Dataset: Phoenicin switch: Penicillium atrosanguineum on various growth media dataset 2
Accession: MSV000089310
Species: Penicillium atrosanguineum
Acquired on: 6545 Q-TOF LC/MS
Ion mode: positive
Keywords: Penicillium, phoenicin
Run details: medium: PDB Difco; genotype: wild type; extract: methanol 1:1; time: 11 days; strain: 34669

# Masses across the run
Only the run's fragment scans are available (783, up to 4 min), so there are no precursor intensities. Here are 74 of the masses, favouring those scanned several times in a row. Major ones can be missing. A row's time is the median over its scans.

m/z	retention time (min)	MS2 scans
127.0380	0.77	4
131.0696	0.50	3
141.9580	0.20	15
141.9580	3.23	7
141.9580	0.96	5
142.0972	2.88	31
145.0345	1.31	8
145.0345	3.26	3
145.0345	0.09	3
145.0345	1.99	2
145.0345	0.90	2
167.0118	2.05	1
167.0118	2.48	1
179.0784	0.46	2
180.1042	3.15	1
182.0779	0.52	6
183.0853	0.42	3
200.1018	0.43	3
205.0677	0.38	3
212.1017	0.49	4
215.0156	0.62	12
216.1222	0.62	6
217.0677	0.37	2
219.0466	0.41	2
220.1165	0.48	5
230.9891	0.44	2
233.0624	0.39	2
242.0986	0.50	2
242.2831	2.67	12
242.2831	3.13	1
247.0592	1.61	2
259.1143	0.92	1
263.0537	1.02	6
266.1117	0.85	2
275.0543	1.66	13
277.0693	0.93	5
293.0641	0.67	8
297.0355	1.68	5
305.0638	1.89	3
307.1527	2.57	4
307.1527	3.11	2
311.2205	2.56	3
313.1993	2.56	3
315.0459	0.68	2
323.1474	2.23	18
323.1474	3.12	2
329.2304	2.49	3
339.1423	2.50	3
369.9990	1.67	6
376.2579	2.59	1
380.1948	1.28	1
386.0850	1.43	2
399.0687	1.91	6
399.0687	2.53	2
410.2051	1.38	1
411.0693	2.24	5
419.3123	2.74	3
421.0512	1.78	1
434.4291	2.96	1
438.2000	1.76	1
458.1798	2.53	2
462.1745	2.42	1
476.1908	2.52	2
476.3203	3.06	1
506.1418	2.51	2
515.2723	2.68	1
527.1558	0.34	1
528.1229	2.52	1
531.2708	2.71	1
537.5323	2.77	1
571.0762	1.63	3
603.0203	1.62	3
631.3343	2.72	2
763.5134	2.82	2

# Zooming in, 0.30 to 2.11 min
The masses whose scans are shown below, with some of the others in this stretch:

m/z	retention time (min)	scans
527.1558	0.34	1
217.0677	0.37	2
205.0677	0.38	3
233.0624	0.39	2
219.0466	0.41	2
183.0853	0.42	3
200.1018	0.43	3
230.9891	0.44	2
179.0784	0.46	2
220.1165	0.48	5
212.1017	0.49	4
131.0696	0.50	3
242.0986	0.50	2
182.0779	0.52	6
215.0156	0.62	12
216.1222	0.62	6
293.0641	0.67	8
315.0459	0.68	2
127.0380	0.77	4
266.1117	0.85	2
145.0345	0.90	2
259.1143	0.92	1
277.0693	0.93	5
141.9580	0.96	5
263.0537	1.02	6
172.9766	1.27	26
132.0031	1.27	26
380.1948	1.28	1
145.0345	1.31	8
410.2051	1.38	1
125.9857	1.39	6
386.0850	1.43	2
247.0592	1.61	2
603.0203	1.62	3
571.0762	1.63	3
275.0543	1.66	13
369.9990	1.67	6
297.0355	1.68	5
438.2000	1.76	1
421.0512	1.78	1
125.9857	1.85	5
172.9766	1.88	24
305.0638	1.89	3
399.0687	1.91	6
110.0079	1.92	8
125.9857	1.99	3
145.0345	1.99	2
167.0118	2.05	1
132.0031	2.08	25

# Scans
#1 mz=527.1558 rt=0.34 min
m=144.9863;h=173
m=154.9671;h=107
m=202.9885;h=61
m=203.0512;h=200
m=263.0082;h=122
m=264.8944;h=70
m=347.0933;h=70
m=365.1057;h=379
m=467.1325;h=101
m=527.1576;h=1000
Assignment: Likely formula C18H32O16 ([M+Na]+, ion C18H32NaO16+).
Peak formulas, by exact mass:
203.0512 C6H12NaO6+
347.0933 C12H20NaO10+
467.1325 C16H28NaO14+ (C2H4O2 lost)
527.1576 precursor

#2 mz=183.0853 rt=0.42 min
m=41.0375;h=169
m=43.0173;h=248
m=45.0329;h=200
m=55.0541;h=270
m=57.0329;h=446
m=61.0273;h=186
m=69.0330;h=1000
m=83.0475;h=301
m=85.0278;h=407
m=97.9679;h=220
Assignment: Tentative: Mannitol (C6H14O6, [M+H]+), OCC(O)C(O)C(O)C(O)CO, or a close isomer. Compound class: Organooxygen compounds.
Peak formulas, by exact mass:
41.0375 C3H5+
43.0173 C2H3O+
45.0329 C2H5O+
55.0541 C4H7+
57.0329 C3H5O+
61.0273 C2H5O2+
69.0330 C4H5O+
83.0475 C5H7O+
85.0278 C4H5O2+

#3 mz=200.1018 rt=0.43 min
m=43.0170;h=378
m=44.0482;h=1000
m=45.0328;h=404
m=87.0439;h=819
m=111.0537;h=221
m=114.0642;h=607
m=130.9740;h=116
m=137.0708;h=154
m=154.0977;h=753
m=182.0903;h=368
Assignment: Ion formula probably C8H14N3O3+.
Peak formulas, by exact mass:
43.0170 C2H3O+
44.0482 C2H6N+
45.0328 C2H5O+
87.0439 C4H7O2+
111.0537 C5H7N2O+ (C3H7NO2 lost)
114.0642 C4H8N3O+ (C4H6O2 lost)
137.0708 C7H9N2O+ (CH5NO2 lost)
154.0977 C7H12N3O+ (CH2O2 lost)
182.0903 C8H12N3O2+ (H2O lost)

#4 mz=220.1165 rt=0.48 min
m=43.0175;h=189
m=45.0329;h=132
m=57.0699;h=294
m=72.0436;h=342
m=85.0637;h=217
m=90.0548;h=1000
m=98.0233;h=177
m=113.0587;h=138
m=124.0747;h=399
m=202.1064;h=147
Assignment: Putatively pantothenic acid (C9H17NO5, [M+H]+): CC(C)(CO)C(O)C(=O)NCCC(=O)O. Compound class: Organic oxygen compounds > Organooxygen compounds.
Peak formulas, by exact mass:
43.0175 C2H3O+
45.0329 C2H5O+
57.0699 C4H9+
72.0436 C3H6NO+
85.0637 C5H9O+
90.0548 C3H8NO2+
98.0233 C4H4NO2+
113.0587 C6H9O2+
124.0747 C7H10NO+
202.1064 C9H16NO4+ (H2O lost)

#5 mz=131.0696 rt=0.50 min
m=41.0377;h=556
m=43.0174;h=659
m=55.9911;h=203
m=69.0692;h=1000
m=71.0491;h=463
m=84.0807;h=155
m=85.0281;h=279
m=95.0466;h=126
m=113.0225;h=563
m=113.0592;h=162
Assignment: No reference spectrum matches. No formula scored well. Mass differences fit H2O to 113.0592, C2H6O to 85.0281, C2H4O2 to 71.0491.

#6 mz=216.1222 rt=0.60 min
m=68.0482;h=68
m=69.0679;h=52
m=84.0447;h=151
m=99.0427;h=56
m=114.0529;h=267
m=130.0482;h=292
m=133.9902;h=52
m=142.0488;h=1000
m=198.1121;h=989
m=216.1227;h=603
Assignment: Likely formula C10H17NO4 ([M+H]+, ion C10H18NO4+).
Peak formulas, by exact mass:
68.0482 C4H6N+
69.0679 C5H9+
84.0447 C4H6NO+
99.0427 C5H7O2+
114.0529 C5H8NO2+
130.0482 C5H8NO3+ (C5H10O lost)
142.0488 C6H8NO3+ (C4H10O lost)
198.1121 C10H16NO3+ (H2O lost)
216.1227 precursor
Possible structures for C10H17NO4 [M+H]+ (probability):
CC(C)(O)CCN1C(=O)CCC1C(=O)O, p=0.24
1-(5-hydroxypentyl)-5-oxopyrrolidine-2-carboxylic acid, O=C(O)C1CCC(=O)N1CCCCCO, p=0.06
none of these, p=0.70

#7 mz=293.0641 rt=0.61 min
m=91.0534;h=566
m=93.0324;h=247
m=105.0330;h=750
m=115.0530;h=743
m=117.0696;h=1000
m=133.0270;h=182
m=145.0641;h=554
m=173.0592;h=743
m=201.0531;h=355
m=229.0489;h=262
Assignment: Likely formula C14H12O7 ([M+H]+, ion C14H13O7+).
Peak formulas, by exact mass:
91.0534 C7H7+
93.0324 C6H5O+
105.0330 C7H5O+
115.0530 C9H7+
117.0696 C9H9+
133.0270 C8H5O2+
145.0641 C10H9O+
173.0592 C11H9O2+
201.0531 C12H9O3+ (C2H4O4 lost)
229.0489 C13H9O4+ (CH2O2 + H2O lost)

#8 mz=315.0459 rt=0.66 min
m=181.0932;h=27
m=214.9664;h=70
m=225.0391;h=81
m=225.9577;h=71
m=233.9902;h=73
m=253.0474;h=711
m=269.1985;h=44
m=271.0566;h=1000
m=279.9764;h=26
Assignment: Comes out with scan 7, and together they fit one molecule, C14H12O7, as [M+H]+ there and [M+Na]+ here. So this ion is probably C14H12NaO7+.
Peak formulas, by exact mass:
225.0391 C10H9O6+ (C4H3NaO lost)
253.0474 C13H10NaO4+ (CH2O3 lost)
271.0566 C13H12NaO5+ (CO2 lost)

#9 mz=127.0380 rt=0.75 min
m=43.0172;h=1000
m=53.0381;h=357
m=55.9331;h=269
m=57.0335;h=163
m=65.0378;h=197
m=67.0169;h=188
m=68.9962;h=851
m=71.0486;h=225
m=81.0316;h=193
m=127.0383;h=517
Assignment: Ion formula C6H7O3+; adduct and structure open. Likely class: Pyrans.
Peak formulas, by exact mass:
43.0172 C2H3O+ (C4H4O2 lost)
53.0381 C4H5+ (C2H2O3 lost)
57.0335 C3H5O+ (C3H2O2 lost)
65.0378 C5H5+ (CH2O3 lost)
67.0169 C4H3O+ (C2H4O2 lost)
68.9962 C3HO2+ (C3H6O lost)
71.0486 C4H7O+ (C2O2 lost)
81.0316 C5H5O+ (CH2O2 lost)
127.0383 precursor

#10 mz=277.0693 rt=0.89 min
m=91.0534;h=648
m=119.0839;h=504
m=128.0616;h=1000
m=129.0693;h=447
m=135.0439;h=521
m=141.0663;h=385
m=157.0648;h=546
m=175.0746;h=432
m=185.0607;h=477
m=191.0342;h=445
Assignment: C14H13O6+ fits the precursor's mass; [M+H]+ of C14H12O6. Structure not assigned.
Peak formulas, by exact mass:
91.0534 C7H7+
129.0693 C10H9+
135.0439 C8H7O2+
157.0648 C11H9O+
175.0746 C11H11O2+
185.0607 C12H9O2+ (C2H4O4 lost)
191.0342 C10H7O4+ (C4H6O2 lost)

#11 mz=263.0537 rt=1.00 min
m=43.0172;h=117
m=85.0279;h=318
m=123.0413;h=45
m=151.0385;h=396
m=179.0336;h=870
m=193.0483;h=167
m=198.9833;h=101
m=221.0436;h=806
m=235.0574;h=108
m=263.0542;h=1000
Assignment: Likely formula C13H10O6 ([M+H]+, ion C13H11O6+).
Peak formulas, by exact mass:
43.0172 C2H3O+
85.0279 C4H5O2+
151.0385 C8H7O3+
179.0336 C9H7O4+ (C4H4O2 lost)
193.0483 C10H9O4+ (C3H2O2 lost)
221.0436 C11H9O5+ (C2H2O lost)
235.0574 C12H11O5+ (CO lost)
263.0542 precursor
Possible structures for C13H10O6 [M+H]+ (probability):
CC1=CC(=O)C(=Cc2c(O)cc(C)oc2=O)C(=O)O1, p=0.34
Erubescenschromone A, CC1=CC(=O)C2(COc3cc(O)c(O)cc3C2=O)O1, p=0.06
none of these, p=0.60

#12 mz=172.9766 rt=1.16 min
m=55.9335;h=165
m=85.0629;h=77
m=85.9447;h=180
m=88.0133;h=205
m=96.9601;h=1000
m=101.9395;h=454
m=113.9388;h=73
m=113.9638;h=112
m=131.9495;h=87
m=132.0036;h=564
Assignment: Likely inorganic or metal-containing ion.

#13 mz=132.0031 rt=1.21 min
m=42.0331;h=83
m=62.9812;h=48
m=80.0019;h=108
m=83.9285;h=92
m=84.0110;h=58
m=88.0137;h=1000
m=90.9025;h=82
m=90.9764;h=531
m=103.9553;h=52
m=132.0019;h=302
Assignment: Likely inorganic or metal-containing ion. This scan alone may not settle the call.

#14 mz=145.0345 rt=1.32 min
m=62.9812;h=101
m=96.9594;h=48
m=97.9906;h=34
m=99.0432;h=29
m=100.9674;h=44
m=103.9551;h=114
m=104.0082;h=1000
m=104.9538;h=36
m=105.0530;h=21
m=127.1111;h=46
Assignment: Likely inorganic or metal-containing ion. This scan alone may not settle the call.

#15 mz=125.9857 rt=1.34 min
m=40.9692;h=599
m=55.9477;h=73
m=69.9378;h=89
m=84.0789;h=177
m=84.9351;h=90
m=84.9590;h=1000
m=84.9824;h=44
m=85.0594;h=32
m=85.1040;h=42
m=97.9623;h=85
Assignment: Likely inorganic or metal-containing ion.

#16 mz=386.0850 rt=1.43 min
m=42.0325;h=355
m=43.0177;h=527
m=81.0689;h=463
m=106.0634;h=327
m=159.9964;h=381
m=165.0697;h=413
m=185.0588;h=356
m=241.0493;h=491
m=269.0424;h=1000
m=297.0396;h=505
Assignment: Likely formula C19H15NO8 ([M+H]+, ion C19H16NO8+). This scan alone may not settle the call.
Peak formulas, by exact mass:
42.0325 C2H4N+
43.0177 C2H3O+
81.0689 C6H9+
106.0634 C7H8N+
165.0697 C13H9+
185.0588 C12H9O2+
241.0493 C14H9O4+
269.0424 C15H9O5+
297.0396 C16H9O6+ (C3H7NO2 lost)
Possible structures for C19H15NO8 [M+H]+ (probability):
O=C(O)CN(CC(=O)O)Cc1cc2c(c(O)c1O)C(=O)c1ccccc1C2=O, p=0.24
none of these, p=0.76

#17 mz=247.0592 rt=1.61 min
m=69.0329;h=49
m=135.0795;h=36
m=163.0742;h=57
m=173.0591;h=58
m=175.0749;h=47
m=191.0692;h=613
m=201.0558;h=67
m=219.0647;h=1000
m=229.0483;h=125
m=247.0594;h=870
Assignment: Ion formula C13H11O5+; adduct and structure open.
Peak formulas, by exact mass:
69.0329 C4H5O+
163.0742 C10H11O2+ (C3O3 lost)
173.0591 C11H9O2+ (C2H2O3 lost)
175.0749 C11H11O2+ (C2O3 lost)
191.0692 C11H11O3+ (C2O2 lost)
201.0558 C12H9O3+ (CH2O2 lost)
219.0647 C12H11O4+ (CO lost)
229.0483 C13H9O4+ (H2O lost)
247.0594 precursor

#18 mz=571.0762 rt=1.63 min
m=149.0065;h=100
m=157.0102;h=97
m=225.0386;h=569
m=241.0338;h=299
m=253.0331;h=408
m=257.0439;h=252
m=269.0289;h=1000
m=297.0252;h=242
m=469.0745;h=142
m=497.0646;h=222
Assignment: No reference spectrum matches. Ranked ion formulas (unconfirmed): C26H19O15+ 0.32.

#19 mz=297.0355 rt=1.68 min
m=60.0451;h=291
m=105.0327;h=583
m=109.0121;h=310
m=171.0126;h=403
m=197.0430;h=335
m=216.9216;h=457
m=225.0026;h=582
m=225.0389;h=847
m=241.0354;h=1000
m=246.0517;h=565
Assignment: Ion formula probably C14H10NaO6+. Another ion of the same compound would help confirm this.

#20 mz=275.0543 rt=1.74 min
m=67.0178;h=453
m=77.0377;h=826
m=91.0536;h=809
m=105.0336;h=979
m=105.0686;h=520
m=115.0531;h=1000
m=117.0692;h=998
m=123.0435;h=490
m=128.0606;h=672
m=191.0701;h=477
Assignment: Ion formula probably C14H11O6+.
Peak formulas, by exact mass:
67.0178 C4H3O+
77.0377 C6H5+
91.0536 C7H7+
105.0336 C7H5O+
115.0531 C9H7+
123.0435 C7H7O2+
191.0701 C11H11O3+ (C3O3 lost)

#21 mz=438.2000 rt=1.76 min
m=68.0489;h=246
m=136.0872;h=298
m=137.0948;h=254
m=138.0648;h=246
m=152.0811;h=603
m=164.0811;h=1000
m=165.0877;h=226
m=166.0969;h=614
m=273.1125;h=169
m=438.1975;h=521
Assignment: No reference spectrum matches. Ranked ion formulas (unconfirmed): C24H28N3O5+ 0.26.

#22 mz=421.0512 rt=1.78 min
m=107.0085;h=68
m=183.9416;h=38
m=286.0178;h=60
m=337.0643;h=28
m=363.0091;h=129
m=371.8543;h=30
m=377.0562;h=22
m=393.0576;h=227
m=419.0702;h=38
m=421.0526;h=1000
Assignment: Likely formula C20H14O9 ([M+Na]+, ion C20H14NaO9+). Another ion of the same compound would help confirm this.
Peak formulas, by exact mass:
107.0085 C4H4NaO2+
337.0643 C17H14NaO6+ (C3O3 lost)
393.0576 C19H14NaO8+ (CO lost)
421.0526 precursor

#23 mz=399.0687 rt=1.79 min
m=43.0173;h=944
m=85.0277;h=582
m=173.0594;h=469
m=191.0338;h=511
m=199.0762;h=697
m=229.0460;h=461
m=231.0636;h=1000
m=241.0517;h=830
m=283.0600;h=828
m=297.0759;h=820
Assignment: Likely formula C20H14O9 ([M+H]+, ion C20H15O9+). This scan alone may not settle the call.
Peak formulas, by exact mass:
43.0173 C2H3O+
85.0277 C4H5O2+
173.0594 C11H9O2+
191.0338 C10H7O4+
199.0762 C13H11O2+
231.0636 C13H11O4+
241.0517 C14H9O4+
283.0600 C16H11O5+
297.0759 C17H13O5+

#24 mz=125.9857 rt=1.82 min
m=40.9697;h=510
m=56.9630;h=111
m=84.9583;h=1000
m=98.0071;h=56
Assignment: Likely inorganic or metal-containing ion.

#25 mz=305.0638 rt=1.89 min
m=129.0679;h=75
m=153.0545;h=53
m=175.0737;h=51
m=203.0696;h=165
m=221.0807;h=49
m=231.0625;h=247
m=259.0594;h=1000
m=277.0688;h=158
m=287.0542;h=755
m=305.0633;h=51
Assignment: Likely formula C15H12O7 ([M+H]+, ion C15H13O7+).
Peak formulas, by exact mass:
129.0679 C10H9+
153.0545 C8H9O3+
175.0737 C11H11O2+
203.0696 C12H11O3+
221.0807 C12H13O4+ (C3O3 lost)
231.0625 C13H11O4+ (C2H2O3 lost)
259.0594 C14H11O5+ (CH2O2 lost)
277.0688 C14H13O6+ (CO lost)
287.0542 C15H11O6+ (H2O lost)
305.0633 precursor
Possible structures for C15H12O7 [M+H]+ (probability):
Taxifolin, O=C1c2c(O)cc(O)cc2OC(c2ccc(O)c(O)c2)C1O, p=0.12
none of these, p=0.88

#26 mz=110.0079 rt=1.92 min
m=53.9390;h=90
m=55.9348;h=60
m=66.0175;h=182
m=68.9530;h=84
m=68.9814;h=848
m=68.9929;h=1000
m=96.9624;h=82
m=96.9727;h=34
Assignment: Ion formula probably CH4NO5+. Much of the strong signal is not assigned to this ion.

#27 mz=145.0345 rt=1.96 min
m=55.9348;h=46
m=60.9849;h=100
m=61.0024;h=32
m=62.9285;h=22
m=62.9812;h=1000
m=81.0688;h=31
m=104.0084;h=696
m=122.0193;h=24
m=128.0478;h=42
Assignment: Likely inorganic or metal-containing ion. This scan alone may not settle the call.

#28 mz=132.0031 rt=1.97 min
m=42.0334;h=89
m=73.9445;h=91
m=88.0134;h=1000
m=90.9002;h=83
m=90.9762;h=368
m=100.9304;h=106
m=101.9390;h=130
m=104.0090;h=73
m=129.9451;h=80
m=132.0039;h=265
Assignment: Likely inorganic or metal-containing ion. This scan alone may not settle the call.

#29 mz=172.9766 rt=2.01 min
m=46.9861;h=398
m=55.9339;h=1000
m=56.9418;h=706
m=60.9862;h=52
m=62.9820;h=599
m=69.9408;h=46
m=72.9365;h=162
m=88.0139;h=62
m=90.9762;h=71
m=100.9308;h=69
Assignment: Likely inorganic or metal-containing ion.

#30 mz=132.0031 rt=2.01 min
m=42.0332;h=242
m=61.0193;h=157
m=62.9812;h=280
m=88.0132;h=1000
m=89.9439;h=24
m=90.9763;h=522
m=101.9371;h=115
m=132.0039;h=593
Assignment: Likely inorganic or metal-containing ion. This scan alone may not settle the call.

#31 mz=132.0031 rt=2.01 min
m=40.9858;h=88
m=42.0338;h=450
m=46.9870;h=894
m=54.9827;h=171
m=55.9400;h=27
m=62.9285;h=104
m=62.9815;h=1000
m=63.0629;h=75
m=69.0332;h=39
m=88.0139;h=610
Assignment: Likely inorganic or metal-containing ion.

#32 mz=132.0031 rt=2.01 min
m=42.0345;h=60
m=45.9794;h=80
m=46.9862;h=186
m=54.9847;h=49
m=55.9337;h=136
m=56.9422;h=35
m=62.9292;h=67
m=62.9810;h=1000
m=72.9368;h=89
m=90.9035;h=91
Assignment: Likely inorganic or metal-containing ion.

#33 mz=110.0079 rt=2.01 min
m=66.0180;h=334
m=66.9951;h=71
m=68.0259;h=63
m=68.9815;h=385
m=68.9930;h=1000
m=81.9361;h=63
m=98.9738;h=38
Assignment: Ion formula probably CH4NO5+. Much of the strong signal is not assigned to this ion.

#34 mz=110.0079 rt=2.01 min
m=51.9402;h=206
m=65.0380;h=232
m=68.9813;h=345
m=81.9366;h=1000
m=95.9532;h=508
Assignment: Likely inorganic or metal-containing ion.

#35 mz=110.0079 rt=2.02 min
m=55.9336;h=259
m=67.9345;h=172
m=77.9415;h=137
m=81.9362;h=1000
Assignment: Likely inorganic or metal-containing ion. This scan alone may not settle the call.

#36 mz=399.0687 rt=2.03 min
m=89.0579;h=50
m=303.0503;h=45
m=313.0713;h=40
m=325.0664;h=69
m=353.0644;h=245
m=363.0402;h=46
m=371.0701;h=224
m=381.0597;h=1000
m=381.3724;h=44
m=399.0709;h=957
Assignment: Likely formula C20H14O9 ([M+H]+, ion C20H15O9+).
Peak formulas, by exact mass:
303.0503 C15H11O7+ (C5H4O2 lost)
313.0713 C17H13O6+ (C3H2O3 lost)
325.0664 C18H13O6+ (C2H2O3 lost)
353.0644 C19H13O7+ (CH2O2 lost)
381.0597 C20H13O8+ (H2O lost)
399.0709 precursor
Possible structures for C20H14O9 [M+H]+ (probability):
COc1cc(OC)c2c(c1)C(=O)c1c(O)c3c(c(O)c1C2=O)C1(O)C=COC1O3 (in silico), p=0.06
COc1c(C=O)c(C=O)c2c(C=O)c(C(C)C(=O)O)c(C=O)c(C=O)c2c1C=O, p=0.04
none of these, p=0.90

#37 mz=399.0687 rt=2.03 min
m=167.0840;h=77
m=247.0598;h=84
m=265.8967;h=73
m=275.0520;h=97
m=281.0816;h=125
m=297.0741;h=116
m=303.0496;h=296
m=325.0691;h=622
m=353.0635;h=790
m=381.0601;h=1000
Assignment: Likely formula C20H14O9 ([M+H]+, ion C20H15O9+).
Peak formulas, by exact mass:
167.0840 C13H11+
247.0598 C13H11O5+
275.0520 C14H11O6+
281.0816 C17H13O4+
297.0741 C17H13O5+
303.0496 C15H11O7+ (C5H4O2 lost)
325.0691 C18H13O6+ (C2H2O3 lost)
353.0635 C19H13O7+ (CH2O2 lost)
381.0601 C20H13O8+ (H2O lost)
Possible structures for C20H14O9 [M+H]+ (probability):
COc1cc(OC)c2c(c1)C(=O)c1c(O)c3c(c(O)c1C2=O)C1(O)C=COC1O3 (in silico), p=0.06
COc1c(C=O)c(C=O)c2c(C=O)c(C(C)C(=O)O)c(C=O)c(C=O)c2c1C=O, p=0.04
none of these, p=0.90

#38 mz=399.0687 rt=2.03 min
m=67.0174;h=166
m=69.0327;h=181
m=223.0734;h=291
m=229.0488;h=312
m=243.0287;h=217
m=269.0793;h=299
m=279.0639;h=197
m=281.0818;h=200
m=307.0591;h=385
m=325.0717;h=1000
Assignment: Likely formula C20H14O9 ([M+H]+, ion C20H15O9+).
Peak formulas, by exact mass:
67.0174 C4H3O+
69.0327 C4H5O+
223.0734 C15H11O2+
229.0488 C13H9O4+
243.0287 C13H7O5+
269.0793 C16H13O4+
279.0639 C17H11O4+
281.0818 C17H13O4+
307.0591 C18H11O5+ (C2H4O4 lost)
325.0717 C18H13O6+ (C2H2O3 lost)

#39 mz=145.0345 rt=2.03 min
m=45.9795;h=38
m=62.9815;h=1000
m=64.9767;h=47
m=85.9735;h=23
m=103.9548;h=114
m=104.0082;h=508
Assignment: Likely inorganic or metal-containing ion. This scan alone may not settle the call.

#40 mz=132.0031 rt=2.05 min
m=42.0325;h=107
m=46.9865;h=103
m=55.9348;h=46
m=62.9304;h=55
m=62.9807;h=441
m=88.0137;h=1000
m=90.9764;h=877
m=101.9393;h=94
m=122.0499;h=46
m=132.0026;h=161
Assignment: Likely inorganic or metal-containing ion. This scan alone may not settle the call.

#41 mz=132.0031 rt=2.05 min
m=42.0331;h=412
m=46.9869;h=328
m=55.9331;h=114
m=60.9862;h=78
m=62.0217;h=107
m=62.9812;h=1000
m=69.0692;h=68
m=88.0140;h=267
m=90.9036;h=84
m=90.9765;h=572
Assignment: Likely inorganic or metal-containing ion.

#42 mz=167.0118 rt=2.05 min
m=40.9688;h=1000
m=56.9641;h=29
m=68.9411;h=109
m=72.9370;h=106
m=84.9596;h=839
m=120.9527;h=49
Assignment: Likely inorganic or metal-containing ion.

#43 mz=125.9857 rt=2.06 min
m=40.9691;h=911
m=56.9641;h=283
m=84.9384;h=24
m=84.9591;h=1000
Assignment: Likely inorganic or metal-containing ion.

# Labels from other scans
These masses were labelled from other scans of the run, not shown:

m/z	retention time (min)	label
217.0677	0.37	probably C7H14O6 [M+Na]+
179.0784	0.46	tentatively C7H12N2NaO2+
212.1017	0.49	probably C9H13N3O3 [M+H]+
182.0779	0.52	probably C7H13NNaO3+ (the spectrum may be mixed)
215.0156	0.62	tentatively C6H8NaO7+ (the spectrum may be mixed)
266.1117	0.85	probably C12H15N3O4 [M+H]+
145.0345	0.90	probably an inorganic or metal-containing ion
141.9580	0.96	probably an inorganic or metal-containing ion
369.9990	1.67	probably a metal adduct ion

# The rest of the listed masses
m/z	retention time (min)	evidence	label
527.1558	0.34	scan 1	probably C18H32O16 [M+Na]+
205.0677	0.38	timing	probably [M+Na]+ of the molecule that gives 183.0853 (tentatively Mannitol or an isomer)
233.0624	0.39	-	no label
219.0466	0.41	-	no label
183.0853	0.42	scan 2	tentatively Mannitol or an isomer, C6H14O6 [M+H]+
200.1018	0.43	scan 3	tentatively C8H14N3O3+
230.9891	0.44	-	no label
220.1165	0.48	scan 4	putatively pantothenic acid, C9H17NO5 [M+H]+
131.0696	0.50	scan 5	no label
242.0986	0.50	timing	probably [M+Na]+ of the molecule that gives 220.1165 (putatively pantothenic acid)
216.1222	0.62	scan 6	probably C10H17NO4 [M+H]+
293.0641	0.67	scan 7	probably C14H12O7 [M+H]+
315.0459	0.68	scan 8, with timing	probably [M+Na]+ of the molecule that gives 293.0641 (C14H12O7)
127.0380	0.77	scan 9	C6H7O3+
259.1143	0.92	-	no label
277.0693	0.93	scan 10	probably C14H12O6 [M+H]+
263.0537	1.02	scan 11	probably C13H10O6 [M+H]+
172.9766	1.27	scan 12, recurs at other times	probably an inorganic or metal-containing ion (perhaps background, or a peak's tail)
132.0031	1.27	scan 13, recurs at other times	probably an inorganic or metal-containing ion (perhaps background, or a peak's tail)
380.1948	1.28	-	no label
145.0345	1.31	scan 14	probably an inorganic or metal-containing ion
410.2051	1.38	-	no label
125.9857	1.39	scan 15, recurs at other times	probably an inorganic or metal-containing ion (perhaps background, or a peak's tail)
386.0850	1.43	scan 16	probably C19H15NO8 [M+H]+
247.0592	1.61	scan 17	C13H11O5+
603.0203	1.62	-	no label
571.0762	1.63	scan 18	no label
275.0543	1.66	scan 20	tentatively C14H11O6+
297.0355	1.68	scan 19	tentatively C14H10NaO6+
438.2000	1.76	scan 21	no label
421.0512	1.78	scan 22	probably C20H14O9 [M+Na]+
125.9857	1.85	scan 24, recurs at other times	probably an inorganic or metal-containing ion (perhaps background, or a peak's tail)
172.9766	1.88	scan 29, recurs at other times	probably an inorganic or metal-containing ion (perhaps background, or a peak's tail)
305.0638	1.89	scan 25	probably C15H12O7 [M+H]+
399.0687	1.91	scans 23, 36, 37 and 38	probably C20H14O9 [M+H]+
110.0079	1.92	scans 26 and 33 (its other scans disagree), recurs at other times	tentatively CH4NO5+ (the spectrum may be mixed) (perhaps background, or a peak's tail)
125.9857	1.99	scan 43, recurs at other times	probably an inorganic or metal-containing ion (perhaps background, or a peak's tail)
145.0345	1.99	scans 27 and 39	probably an inorganic or metal-containing ion
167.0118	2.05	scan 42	probably an inorganic or metal-containing ion
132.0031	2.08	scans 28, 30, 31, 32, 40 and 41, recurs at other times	probably an inorganic or metal-containing ion (perhaps background, or a peak's tail)

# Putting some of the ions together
- At 0.42 min, 2 masses probably come from one molecule, tentatively Mannitol or an isomer (C6H14O6): 183.0853 [M+H]+ and 205.0677 [M+Na]+.
- At 0.48 min, 2 masses probably come from one molecule, putatively pantothenic acid (C9H17NO5): 220.1165 [M+H]+ and 242.0986 [M+Na]+.
- At 0.67 min, 2 masses probably come from one molecule, C14H12O7: 293.0641 [M+H]+ and 315.0459 [M+Na]+.